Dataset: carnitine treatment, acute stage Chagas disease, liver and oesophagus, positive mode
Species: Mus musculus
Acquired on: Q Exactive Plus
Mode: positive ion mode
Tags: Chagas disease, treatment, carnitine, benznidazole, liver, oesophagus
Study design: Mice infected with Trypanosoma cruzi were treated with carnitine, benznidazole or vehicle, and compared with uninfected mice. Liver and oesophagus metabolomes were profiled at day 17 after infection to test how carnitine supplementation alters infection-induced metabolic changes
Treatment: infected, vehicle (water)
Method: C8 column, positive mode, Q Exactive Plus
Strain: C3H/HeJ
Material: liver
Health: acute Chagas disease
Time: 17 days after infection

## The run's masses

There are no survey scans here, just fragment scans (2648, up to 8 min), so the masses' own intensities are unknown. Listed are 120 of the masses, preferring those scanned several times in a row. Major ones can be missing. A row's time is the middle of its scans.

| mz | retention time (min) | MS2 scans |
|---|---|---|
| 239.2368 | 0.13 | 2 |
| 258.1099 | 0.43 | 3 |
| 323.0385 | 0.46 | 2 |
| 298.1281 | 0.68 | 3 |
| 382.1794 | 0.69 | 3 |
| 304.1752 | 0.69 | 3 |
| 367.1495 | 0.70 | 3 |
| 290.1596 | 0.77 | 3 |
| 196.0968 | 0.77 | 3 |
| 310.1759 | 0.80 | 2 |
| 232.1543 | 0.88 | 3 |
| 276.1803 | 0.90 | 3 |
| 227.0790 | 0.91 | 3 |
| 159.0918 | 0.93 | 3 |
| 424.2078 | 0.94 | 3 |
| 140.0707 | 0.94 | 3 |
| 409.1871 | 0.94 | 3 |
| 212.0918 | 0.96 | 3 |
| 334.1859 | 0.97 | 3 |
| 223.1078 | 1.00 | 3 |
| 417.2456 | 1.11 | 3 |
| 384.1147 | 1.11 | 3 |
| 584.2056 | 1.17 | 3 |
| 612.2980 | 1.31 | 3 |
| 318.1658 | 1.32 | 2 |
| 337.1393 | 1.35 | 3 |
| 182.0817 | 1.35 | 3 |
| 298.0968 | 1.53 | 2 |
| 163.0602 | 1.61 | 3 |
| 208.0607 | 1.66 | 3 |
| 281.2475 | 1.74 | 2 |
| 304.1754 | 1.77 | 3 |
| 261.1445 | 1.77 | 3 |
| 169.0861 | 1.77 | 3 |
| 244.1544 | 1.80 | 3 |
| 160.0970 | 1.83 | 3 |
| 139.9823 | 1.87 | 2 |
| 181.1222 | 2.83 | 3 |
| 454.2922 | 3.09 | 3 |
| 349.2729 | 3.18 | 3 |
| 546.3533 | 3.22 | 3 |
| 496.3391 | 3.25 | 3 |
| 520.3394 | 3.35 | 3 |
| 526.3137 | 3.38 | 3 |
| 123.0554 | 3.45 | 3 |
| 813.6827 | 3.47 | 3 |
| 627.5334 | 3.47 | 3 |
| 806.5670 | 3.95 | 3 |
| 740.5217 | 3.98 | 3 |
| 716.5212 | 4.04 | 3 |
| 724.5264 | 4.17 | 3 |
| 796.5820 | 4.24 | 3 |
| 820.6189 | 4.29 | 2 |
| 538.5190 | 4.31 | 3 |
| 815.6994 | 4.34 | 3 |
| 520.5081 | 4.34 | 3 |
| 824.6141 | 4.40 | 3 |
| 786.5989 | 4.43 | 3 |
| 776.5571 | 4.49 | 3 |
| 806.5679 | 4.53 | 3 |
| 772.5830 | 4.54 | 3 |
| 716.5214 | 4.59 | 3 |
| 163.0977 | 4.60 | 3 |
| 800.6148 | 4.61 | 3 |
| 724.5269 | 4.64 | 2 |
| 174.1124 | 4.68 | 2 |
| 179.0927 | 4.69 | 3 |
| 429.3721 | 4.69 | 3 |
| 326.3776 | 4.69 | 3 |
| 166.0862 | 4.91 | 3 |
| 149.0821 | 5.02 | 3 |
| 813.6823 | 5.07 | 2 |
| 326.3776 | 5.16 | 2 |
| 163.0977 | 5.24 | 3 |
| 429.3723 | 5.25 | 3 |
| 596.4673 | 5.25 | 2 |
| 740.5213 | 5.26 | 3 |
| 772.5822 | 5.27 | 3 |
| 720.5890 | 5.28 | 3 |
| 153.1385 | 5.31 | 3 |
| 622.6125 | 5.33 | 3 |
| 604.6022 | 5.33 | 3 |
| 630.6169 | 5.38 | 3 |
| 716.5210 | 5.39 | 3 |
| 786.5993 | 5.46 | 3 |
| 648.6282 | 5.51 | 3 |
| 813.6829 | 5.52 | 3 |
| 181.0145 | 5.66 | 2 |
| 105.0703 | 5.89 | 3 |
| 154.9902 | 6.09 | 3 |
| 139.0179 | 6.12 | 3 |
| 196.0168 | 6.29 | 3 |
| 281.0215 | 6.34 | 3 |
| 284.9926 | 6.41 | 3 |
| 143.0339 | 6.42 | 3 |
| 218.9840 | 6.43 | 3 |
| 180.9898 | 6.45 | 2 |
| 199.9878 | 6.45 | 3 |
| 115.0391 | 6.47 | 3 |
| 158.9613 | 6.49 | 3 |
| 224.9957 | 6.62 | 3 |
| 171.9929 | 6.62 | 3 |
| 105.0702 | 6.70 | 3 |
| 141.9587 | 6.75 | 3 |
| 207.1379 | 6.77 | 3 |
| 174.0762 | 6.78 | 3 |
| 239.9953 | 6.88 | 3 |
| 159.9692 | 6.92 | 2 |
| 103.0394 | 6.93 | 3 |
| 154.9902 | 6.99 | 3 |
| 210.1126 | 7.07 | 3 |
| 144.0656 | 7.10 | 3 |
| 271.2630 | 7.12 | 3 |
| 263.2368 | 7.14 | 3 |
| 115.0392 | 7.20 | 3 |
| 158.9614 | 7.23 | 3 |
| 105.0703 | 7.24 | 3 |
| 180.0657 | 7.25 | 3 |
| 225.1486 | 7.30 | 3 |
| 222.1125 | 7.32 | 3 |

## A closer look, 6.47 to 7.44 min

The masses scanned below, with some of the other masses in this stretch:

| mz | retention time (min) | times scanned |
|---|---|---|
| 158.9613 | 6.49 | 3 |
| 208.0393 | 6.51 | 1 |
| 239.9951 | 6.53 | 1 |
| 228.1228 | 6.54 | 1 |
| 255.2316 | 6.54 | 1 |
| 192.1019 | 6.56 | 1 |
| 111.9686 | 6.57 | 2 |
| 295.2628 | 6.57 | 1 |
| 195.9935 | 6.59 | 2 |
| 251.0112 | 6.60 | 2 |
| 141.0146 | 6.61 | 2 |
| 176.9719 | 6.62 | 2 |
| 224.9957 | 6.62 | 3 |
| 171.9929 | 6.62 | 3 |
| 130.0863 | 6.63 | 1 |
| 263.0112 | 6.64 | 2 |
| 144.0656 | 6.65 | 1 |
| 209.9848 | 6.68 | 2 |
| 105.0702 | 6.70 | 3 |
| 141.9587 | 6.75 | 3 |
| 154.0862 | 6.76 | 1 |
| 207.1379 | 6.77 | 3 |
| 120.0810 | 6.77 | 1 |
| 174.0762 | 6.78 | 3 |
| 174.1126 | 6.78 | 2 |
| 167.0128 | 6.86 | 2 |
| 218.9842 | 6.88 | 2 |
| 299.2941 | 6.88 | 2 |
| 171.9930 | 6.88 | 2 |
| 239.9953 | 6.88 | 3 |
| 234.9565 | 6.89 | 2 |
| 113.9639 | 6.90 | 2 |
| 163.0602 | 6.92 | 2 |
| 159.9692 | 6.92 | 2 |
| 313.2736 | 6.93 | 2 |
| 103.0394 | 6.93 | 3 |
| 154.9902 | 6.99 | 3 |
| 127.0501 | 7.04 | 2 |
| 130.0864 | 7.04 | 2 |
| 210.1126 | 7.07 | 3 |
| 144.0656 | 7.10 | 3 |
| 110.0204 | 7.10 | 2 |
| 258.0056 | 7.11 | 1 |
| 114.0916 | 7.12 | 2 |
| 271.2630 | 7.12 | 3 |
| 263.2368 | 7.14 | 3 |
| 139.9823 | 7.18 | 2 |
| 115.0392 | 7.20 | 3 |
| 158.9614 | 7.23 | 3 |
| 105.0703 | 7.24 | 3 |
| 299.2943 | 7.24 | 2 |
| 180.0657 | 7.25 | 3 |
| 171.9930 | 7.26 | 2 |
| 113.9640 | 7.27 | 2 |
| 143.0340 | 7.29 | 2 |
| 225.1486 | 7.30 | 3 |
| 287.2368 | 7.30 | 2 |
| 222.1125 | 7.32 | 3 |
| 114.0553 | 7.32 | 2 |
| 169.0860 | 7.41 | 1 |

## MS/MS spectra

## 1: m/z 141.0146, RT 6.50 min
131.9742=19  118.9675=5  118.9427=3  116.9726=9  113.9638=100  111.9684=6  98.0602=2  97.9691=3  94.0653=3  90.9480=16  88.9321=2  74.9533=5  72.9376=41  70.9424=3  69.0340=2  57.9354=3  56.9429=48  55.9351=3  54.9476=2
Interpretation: Reads as inorganic or metal-containing ion. (p = 0.80)

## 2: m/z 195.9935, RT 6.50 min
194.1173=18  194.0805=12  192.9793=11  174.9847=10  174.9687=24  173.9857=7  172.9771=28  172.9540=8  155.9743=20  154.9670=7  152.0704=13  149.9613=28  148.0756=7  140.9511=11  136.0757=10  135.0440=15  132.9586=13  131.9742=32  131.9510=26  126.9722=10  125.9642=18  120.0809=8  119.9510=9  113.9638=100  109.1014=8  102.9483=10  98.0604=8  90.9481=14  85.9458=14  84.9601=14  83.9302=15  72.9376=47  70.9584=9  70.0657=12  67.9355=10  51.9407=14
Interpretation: Reads as inorganic or metal-containing ion. (p = 0.80)

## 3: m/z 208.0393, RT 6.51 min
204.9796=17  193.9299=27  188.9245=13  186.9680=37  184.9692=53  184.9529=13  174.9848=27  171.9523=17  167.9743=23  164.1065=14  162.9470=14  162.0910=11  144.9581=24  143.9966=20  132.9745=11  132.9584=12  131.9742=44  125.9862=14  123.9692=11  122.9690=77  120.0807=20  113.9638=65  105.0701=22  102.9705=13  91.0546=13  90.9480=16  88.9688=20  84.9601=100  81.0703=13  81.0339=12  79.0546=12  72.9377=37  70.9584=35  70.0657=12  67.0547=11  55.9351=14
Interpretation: Reads as inorganic or metal-containing ion. (p = 0.80)

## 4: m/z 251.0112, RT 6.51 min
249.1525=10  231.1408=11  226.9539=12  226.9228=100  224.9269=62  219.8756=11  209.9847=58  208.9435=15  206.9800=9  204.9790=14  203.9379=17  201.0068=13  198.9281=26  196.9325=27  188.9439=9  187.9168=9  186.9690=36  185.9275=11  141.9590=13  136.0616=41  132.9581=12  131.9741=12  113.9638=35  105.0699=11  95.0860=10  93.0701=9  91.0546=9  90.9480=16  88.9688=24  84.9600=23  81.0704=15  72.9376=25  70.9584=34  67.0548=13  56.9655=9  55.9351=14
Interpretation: Reads as inorganic or metal-containing ion. (p = 0.80)

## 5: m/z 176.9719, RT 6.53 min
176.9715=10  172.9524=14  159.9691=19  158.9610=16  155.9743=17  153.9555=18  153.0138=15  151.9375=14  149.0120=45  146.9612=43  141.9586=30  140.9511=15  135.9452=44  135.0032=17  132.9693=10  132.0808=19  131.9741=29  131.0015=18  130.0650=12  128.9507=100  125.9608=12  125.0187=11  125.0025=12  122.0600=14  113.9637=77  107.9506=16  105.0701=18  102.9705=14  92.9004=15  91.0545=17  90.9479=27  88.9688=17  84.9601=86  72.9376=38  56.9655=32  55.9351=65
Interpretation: Reads as inorganic or metal-containing ion. (p = 0.80)

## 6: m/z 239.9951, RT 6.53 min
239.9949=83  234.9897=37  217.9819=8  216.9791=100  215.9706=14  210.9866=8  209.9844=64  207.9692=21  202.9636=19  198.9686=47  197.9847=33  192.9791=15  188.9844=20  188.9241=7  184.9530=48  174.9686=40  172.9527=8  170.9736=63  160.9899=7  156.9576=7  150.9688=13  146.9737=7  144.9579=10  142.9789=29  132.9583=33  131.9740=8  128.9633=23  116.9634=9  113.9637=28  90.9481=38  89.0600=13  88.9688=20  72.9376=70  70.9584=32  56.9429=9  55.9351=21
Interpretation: Reads as inorganic or metal-containing ion. (p = 0.80)

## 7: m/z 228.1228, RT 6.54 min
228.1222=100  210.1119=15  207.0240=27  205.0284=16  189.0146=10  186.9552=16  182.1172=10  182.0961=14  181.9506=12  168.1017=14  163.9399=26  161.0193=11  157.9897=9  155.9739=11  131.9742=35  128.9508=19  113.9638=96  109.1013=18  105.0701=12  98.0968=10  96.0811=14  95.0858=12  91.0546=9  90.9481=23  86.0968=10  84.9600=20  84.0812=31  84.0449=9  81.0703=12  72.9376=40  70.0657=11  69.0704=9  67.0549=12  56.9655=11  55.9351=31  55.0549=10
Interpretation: Ion formula probably C11H18NO4+. A better scan would help confirm this. Some main peaks are unassigned, so the spectrum may be mixed.

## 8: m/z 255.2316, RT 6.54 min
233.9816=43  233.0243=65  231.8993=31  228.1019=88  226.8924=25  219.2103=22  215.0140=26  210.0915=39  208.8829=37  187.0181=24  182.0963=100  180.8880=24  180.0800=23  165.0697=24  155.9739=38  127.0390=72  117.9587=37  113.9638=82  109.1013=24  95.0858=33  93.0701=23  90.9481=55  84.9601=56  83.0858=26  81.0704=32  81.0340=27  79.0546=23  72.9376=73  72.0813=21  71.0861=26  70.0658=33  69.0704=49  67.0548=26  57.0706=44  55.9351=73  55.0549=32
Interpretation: Losses from the precursor: 2 H2O to 219.2103. Fragments with one fitting formula: 109.1013 C8H13+, 95.0858 C7H11+, 83.0858 C6H11+, 81.0704 C6H9+, 71.0861 C5H11+, 69.0704 C5H9+, 67.0548 C5H7+, 57.0706 C4H9+, 55.0549 C4H7+.

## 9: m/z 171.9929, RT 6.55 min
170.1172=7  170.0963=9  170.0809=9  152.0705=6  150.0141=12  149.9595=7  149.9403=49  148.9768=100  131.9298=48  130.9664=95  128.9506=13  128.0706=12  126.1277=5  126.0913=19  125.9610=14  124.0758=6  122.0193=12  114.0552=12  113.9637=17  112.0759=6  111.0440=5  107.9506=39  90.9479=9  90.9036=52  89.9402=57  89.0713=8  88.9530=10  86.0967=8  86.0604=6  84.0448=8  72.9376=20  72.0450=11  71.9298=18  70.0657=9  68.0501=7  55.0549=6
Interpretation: Reads as inorganic or metal-containing ion. (p = 0.80)

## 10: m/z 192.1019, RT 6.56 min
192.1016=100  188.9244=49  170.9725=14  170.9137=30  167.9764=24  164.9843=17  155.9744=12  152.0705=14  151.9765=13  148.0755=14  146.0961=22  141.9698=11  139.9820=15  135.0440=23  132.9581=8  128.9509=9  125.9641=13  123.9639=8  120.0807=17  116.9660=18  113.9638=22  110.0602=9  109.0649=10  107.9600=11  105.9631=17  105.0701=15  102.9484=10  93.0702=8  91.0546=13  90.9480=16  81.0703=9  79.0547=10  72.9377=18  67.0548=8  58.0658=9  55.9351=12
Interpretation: Ion formula probably C11H14NO2+. This ion alone may not settle the call. Some main peaks are unassigned, so the spectrum may be mixed.

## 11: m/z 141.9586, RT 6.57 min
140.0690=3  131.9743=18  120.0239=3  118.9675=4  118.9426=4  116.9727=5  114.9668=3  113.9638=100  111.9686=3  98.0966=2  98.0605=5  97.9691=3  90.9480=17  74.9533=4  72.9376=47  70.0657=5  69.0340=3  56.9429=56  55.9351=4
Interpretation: Reads as inorganic or metal-containing ion. (p = 0.80)

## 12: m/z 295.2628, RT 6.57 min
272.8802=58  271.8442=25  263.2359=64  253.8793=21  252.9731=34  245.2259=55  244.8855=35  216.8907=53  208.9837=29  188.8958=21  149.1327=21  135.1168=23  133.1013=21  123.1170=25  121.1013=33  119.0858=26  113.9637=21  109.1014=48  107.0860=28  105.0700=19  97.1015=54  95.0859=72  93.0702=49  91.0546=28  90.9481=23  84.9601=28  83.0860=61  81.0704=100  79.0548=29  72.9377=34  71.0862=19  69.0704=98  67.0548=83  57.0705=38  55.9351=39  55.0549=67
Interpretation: Composition C19H35O2+; not identified further. (p = 1.00). Likely class: Fatty Acyls.
Peak formulas, by exact mass: 55.0549 = C4H7+; 57.0705 = C4H9+; 67.0548 = C5H7+; 69.0704 = C5H9+; 71.0862 = C5H11+; 79.0548 = C6H7+; 81.0704 = C6H9+; 83.0860 = C6H11+; 91.0546 = C7H7+; 93.0702 = C7H9+; 95.0859 = C7H11+; 97.1015 = C7H13+; 105.0700 = C8H9+; 107.0860 = C8H11+; 109.1014 = C8H13+; 119.0858 = C9H11+; 121.1013 = C9H13+; 123.1170 = C9H15+; 133.1013 = C10H13+; 135.1168 = C10H15+; 149.1327 = C11H17+; 245.2259 = C18H29+

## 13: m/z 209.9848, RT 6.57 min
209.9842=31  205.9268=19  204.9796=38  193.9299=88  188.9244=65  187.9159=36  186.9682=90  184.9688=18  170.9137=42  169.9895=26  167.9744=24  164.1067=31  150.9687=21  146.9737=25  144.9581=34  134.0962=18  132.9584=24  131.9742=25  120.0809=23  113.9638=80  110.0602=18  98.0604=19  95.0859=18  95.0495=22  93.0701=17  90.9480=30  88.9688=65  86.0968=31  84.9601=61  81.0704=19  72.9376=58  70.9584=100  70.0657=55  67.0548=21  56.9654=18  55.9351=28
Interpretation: Reads as inorganic or metal-containing ion. (p = 0.80)

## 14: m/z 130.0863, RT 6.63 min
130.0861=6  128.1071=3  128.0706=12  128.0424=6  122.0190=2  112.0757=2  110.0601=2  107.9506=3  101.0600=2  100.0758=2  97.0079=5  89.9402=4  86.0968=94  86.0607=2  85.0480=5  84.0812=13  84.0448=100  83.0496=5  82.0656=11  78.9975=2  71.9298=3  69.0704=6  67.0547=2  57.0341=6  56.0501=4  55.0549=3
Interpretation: Composition C6H12NO2+; not identified further. (p = 0.99).
Peak formulas, by exact mass: 56.0501 = C3H6N+ (C3H6O2 lost); 57.0341 = C3H5O+ (C3H7NO lost); 69.0704 = C5H9+ (CH3NO2 lost); 82.0656 = C5H8N+ (CH4O2 lost); 83.0496 = C5H7O+ (CH5NO lost); 84.0448 = C4H6NO+ (C2H6O lost); 84.0812 = C5H10N+ (CH2O2 lost); 86.0968 = C5H12N+ (CO2 lost); 130.0861 = C6H12NO2+ precursor

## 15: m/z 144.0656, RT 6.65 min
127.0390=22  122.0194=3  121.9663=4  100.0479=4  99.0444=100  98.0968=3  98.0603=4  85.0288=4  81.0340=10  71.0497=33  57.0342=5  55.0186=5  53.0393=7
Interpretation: Composition C6H10NO3+; not identified further. (p = 1.00).
Possible structures for C6H6O3 [M+NH4]+ (probability): 3-hydroxy-5-methylfuran-2-carbaldehyde, Cc1cc(O)c(C=O)o1: 0.08; 2-methyl-5-methylenefuran-3,4-dione, C=C1OC(C)C(=O)C1=O: 0.07; other: 0.85
Peak formulas, by exact mass: 53.0393 = C4H5+ (C2H5NO3 lost); 55.0186 = C3H3O+ (C3H7NO2 lost); 57.0342 = C3H5O+ (C3H5NO2 lost); 71.0497 = C4H7O+ (C2H3NO2 lost); 81.0340 = C5H5O+ (CH5NO2 lost); 85.0288 = C4H5O2+ (C2H5NO lost); 99.0444 = C5H7O2+ (CH3NO lost); 127.0390 = C6H7O3+ (NH3 lost)

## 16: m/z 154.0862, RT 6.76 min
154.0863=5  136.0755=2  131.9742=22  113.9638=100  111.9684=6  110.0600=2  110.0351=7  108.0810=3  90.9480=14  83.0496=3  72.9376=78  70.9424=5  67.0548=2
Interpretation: Composition C8H12NO2+; not identified further. This ion alone may not settle the call. Some main peaks are unassigned, so the spectrum may be mixed.

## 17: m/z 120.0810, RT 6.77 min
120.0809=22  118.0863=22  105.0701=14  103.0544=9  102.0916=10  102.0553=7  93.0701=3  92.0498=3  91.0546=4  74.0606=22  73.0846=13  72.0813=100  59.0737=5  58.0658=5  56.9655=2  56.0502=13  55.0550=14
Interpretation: Composition C8H10N+; not identified further.

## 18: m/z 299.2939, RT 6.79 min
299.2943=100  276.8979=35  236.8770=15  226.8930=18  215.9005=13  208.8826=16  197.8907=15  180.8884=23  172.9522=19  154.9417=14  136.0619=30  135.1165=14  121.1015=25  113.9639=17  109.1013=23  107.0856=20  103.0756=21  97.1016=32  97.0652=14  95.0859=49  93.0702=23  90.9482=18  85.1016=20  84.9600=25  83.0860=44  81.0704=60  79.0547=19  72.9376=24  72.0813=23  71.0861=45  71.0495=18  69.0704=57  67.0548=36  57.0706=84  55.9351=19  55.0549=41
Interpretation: Ion C19H39O2+, likely [M+H]+ of C19H38O2; structure open. (p = 0.93). Likely class: Fatty Acyls.
Peak formulas, by exact mass: 55.0549 = C4H7+; 57.0706 = C4H9+; 67.0548 = C5H7+; 69.0704 = C5H9+; 71.0495 = C4H7O+; 71.0861 = C5H11+; 79.0547 = C6H7+; 81.0704 = C6H9+; 83.0860 = C6H11+; 85.1016 = C6H13+; 93.0702 = C7H9+; 95.0859 = C7H11+; 97.0652 = C6H9O+; 97.1016 = C7H13+; 103.0756 = C5H11O2+; 107.0856 = C8H11+; 109.1013 = C8H13+; 121.1015 = C9H13+; 135.1165 = C10H15+; 299.2943 = C19H39O2+ precursor

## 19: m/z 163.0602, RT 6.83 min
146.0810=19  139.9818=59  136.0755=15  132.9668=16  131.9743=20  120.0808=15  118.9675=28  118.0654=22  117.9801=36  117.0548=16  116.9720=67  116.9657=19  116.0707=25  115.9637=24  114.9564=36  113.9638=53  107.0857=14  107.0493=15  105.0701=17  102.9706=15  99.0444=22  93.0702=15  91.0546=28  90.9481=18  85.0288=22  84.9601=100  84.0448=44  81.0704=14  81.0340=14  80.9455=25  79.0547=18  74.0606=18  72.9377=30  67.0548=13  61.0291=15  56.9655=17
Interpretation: Losses from the precursor: CH2O2 to 117.0548, CH2O2 + H2O to 99.0444. Fragments with one fitting formula: 117.0548 C5H9O3+, 99.0444 C5H7O2+, 93.0702 C7H9+, 85.0288 C4H5O2+, 84.0448 C4H6NO+, 61.0291 C2H5O2+. Possible markers: 84.0448 (glutamate or glutamine fragment).

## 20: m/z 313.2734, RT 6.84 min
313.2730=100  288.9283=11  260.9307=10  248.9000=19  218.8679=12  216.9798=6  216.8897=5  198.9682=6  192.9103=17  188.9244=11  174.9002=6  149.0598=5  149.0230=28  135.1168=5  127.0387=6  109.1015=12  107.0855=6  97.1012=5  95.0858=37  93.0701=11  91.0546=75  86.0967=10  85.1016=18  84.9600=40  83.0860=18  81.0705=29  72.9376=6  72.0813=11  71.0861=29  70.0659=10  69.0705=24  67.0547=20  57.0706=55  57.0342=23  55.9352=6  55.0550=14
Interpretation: Fragments with one fitting formula: 109.1015 C8H13+, 107.0855 C8H11+, 97.1012 C7H13+, 95.0858 C7H11+, 93.0701 C7H9+, 91.0546 C7H7+, 86.0967 C5H12N+, 85.1016 C6H13+, 83.0860 C6H11+, 81.0705 C6H9+, 72.0813 C4H10N+, 71.0861 C5H11+, 70.0659 C4H8N+, 69.0705 C5H9+, 67.0547 C5H7+, 57.0706 C4H9+, 57.0342 C3H5O+, 55.0550 C4H7+. Possible markers: 91.0546 (benzyl or tropylium).

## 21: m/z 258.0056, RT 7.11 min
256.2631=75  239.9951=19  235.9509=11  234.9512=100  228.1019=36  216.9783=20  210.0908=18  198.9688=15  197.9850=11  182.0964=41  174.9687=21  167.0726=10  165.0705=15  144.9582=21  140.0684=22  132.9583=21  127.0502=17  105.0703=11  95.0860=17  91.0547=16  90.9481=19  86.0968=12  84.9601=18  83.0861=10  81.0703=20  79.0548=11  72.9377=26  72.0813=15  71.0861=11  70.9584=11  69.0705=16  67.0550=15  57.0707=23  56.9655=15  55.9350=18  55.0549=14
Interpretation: Losses from the precursor: H2O to 239.9951, C2H4O2 to 197.9850. Fragments with one fitting formula: 91.0547 C7H7+, 79.0548 C6H7+, 67.0550 C5H7+, 57.0707 C4H9+, 55.0549 C4H7+. Possible markers: 91.0547 (benzyl or tropylium).

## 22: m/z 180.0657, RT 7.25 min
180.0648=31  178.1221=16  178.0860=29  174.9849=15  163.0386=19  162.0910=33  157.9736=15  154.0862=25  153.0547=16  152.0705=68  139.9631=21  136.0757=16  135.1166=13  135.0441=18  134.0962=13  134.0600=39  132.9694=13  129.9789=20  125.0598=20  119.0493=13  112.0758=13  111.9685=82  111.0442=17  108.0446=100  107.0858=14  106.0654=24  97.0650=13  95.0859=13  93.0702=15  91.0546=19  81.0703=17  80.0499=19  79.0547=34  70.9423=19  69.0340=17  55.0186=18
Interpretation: Ion formula probably C9H10NO3+. (p = 0.82).
Possible structures for C9H11NO4 [M+H-H2O]+ (probability): dopa, NC(Cc1ccc(O)c(O)c1)C(=O)O: 0.11; other: 0.89
Peak formulas, by exact mass: 55.0186 = C3H3O+; 69.0340 = C4H5O+; 79.0547 = C6H7+; 80.0499 = C5H6N+; 81.0703 = C6H9+ (C3HNO3 lost); 91.0546 = C7H7+ (C2H3NO3 lost); 93.0702 = C7H9+ (C2HNO3 lost); 97.0650 = C6H9O+ (C3HNO2 lost); 106.0654 = C7H8N+ (C2H2O3 lost); 108.0446 = C6H6NO+ (C3H4O2 lost); 111.0442 = C6H7O2+ (C3H3NO lost); 119.0493 = C8H7O+ (CH3NO2 lost); 125.0598 = C7H9O2+ (C2HNO lost); 134.0600 = C8H8NO+ (CH2O2 lost); 135.0441 = C8H7O2+ (CH3NO lost); 136.0757 = C8H10NO+ (CO2 lost); 152.0705 = C8H10NO2+ (CO lost); 153.0547 = C8H9O3+ (HCN lost); 163.0386 = C9H7O3+ (NH3 lost); 180.0648 = C9H10NO3+ precursor

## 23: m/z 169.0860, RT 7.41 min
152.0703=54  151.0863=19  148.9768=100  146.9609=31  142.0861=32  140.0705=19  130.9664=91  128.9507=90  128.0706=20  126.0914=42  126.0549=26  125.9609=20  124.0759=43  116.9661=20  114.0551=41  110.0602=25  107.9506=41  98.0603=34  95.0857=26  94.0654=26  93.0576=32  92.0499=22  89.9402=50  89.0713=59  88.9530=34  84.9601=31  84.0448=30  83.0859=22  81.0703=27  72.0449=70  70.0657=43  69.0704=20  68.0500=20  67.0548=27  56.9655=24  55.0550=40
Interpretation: Losses from the precursor: C2H2O3 to 95.0857, C3H2O3 to 83.0859. Fragments with one fitting formula: 124.0759 C7H10NO+, 114.0551 C5H8NO2+, 110.0602 C6H8NO+, 98.0603 C5H8NO+, 95.0857 C7H11+, 94.0654 C6H8N+, 92.0499 C6H6N+, 89.0713 C3H9N2O+, 83.0859 C6H11+, 81.0703 C6H9+, 69.0704 C5H9+, 67.0548 C5H7+, 55.0550 C4H7+.

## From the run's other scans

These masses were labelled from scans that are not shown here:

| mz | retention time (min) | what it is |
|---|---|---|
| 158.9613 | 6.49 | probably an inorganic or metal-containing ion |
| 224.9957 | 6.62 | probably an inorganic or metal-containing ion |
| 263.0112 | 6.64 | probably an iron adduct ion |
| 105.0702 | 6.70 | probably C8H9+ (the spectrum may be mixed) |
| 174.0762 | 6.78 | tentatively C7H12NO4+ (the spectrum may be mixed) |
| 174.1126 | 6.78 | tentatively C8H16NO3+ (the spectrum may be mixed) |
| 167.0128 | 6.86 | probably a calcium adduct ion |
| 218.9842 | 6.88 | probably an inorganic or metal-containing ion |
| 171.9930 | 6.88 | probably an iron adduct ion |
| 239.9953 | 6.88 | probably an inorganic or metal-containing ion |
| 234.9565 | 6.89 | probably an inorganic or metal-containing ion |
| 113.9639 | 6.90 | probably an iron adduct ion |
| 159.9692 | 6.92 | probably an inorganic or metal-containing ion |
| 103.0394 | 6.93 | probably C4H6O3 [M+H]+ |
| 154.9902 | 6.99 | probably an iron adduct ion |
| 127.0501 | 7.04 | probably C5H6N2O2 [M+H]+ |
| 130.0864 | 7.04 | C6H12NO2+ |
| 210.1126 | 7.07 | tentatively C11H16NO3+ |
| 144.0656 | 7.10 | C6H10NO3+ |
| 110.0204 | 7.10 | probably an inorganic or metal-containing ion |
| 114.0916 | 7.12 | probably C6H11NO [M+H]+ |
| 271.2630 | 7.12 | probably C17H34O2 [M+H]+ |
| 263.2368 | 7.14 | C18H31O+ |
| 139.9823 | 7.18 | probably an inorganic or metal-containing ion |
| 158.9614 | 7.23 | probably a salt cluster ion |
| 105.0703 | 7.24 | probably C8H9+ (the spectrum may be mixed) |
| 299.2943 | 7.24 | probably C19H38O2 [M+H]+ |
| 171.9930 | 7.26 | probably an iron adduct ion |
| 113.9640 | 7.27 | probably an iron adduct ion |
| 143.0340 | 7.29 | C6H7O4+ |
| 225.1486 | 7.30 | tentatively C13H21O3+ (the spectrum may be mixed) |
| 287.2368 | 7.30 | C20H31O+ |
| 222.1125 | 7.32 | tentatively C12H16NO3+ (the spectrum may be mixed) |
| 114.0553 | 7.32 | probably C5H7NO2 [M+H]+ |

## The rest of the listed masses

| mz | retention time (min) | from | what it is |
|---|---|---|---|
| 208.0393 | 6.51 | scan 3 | probably an inorganic or metal-containing ion |
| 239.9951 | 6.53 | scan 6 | probably an inorganic or metal-containing ion |
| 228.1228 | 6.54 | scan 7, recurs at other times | tentatively C11H18NO4+ (the spectrum may be mixed) (perhaps background, or a peak's tail) |
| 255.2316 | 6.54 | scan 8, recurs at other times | unlabelled (perhaps background, or a peak's tail) |
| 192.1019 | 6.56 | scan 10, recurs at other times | tentatively C11H14NO2+ (the spectrum may be mixed) (perhaps background, or a peak's tail) |
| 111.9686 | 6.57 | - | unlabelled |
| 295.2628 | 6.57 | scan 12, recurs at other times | C19H35O2+ (perhaps background, or a peak's tail) |
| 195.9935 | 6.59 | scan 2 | probably an inorganic or metal-containing ion |
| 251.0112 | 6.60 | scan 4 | probably an inorganic or metal-containing ion |
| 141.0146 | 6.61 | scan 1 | probably an inorganic or metal-containing ion |
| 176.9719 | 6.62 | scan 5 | probably an inorganic or metal-containing ion |
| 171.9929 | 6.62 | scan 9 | probably an inorganic or metal-containing ion |
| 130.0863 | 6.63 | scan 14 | C6H12NO2+ |
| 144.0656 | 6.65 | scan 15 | C6H10NO3+ |
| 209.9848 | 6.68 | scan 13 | probably an inorganic or metal-containing ion |
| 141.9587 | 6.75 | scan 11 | probably an inorganic or metal-containing ion |
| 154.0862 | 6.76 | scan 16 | probably C8H12NO2+ (the spectrum may be mixed) |
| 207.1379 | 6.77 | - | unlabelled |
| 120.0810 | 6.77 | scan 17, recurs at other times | probably C8H10N+ (perhaps background, or a peak's tail) |
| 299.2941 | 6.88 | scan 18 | probably C19H38O2 [M+H]+ |
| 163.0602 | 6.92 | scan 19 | unlabelled |
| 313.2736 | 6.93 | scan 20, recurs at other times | unlabelled (perhaps background, or a peak's tail) |
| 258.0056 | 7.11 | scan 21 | unlabelled |
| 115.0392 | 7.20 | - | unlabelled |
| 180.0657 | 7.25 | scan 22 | tentatively C9H10NO3+ |
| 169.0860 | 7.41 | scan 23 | unlabelled |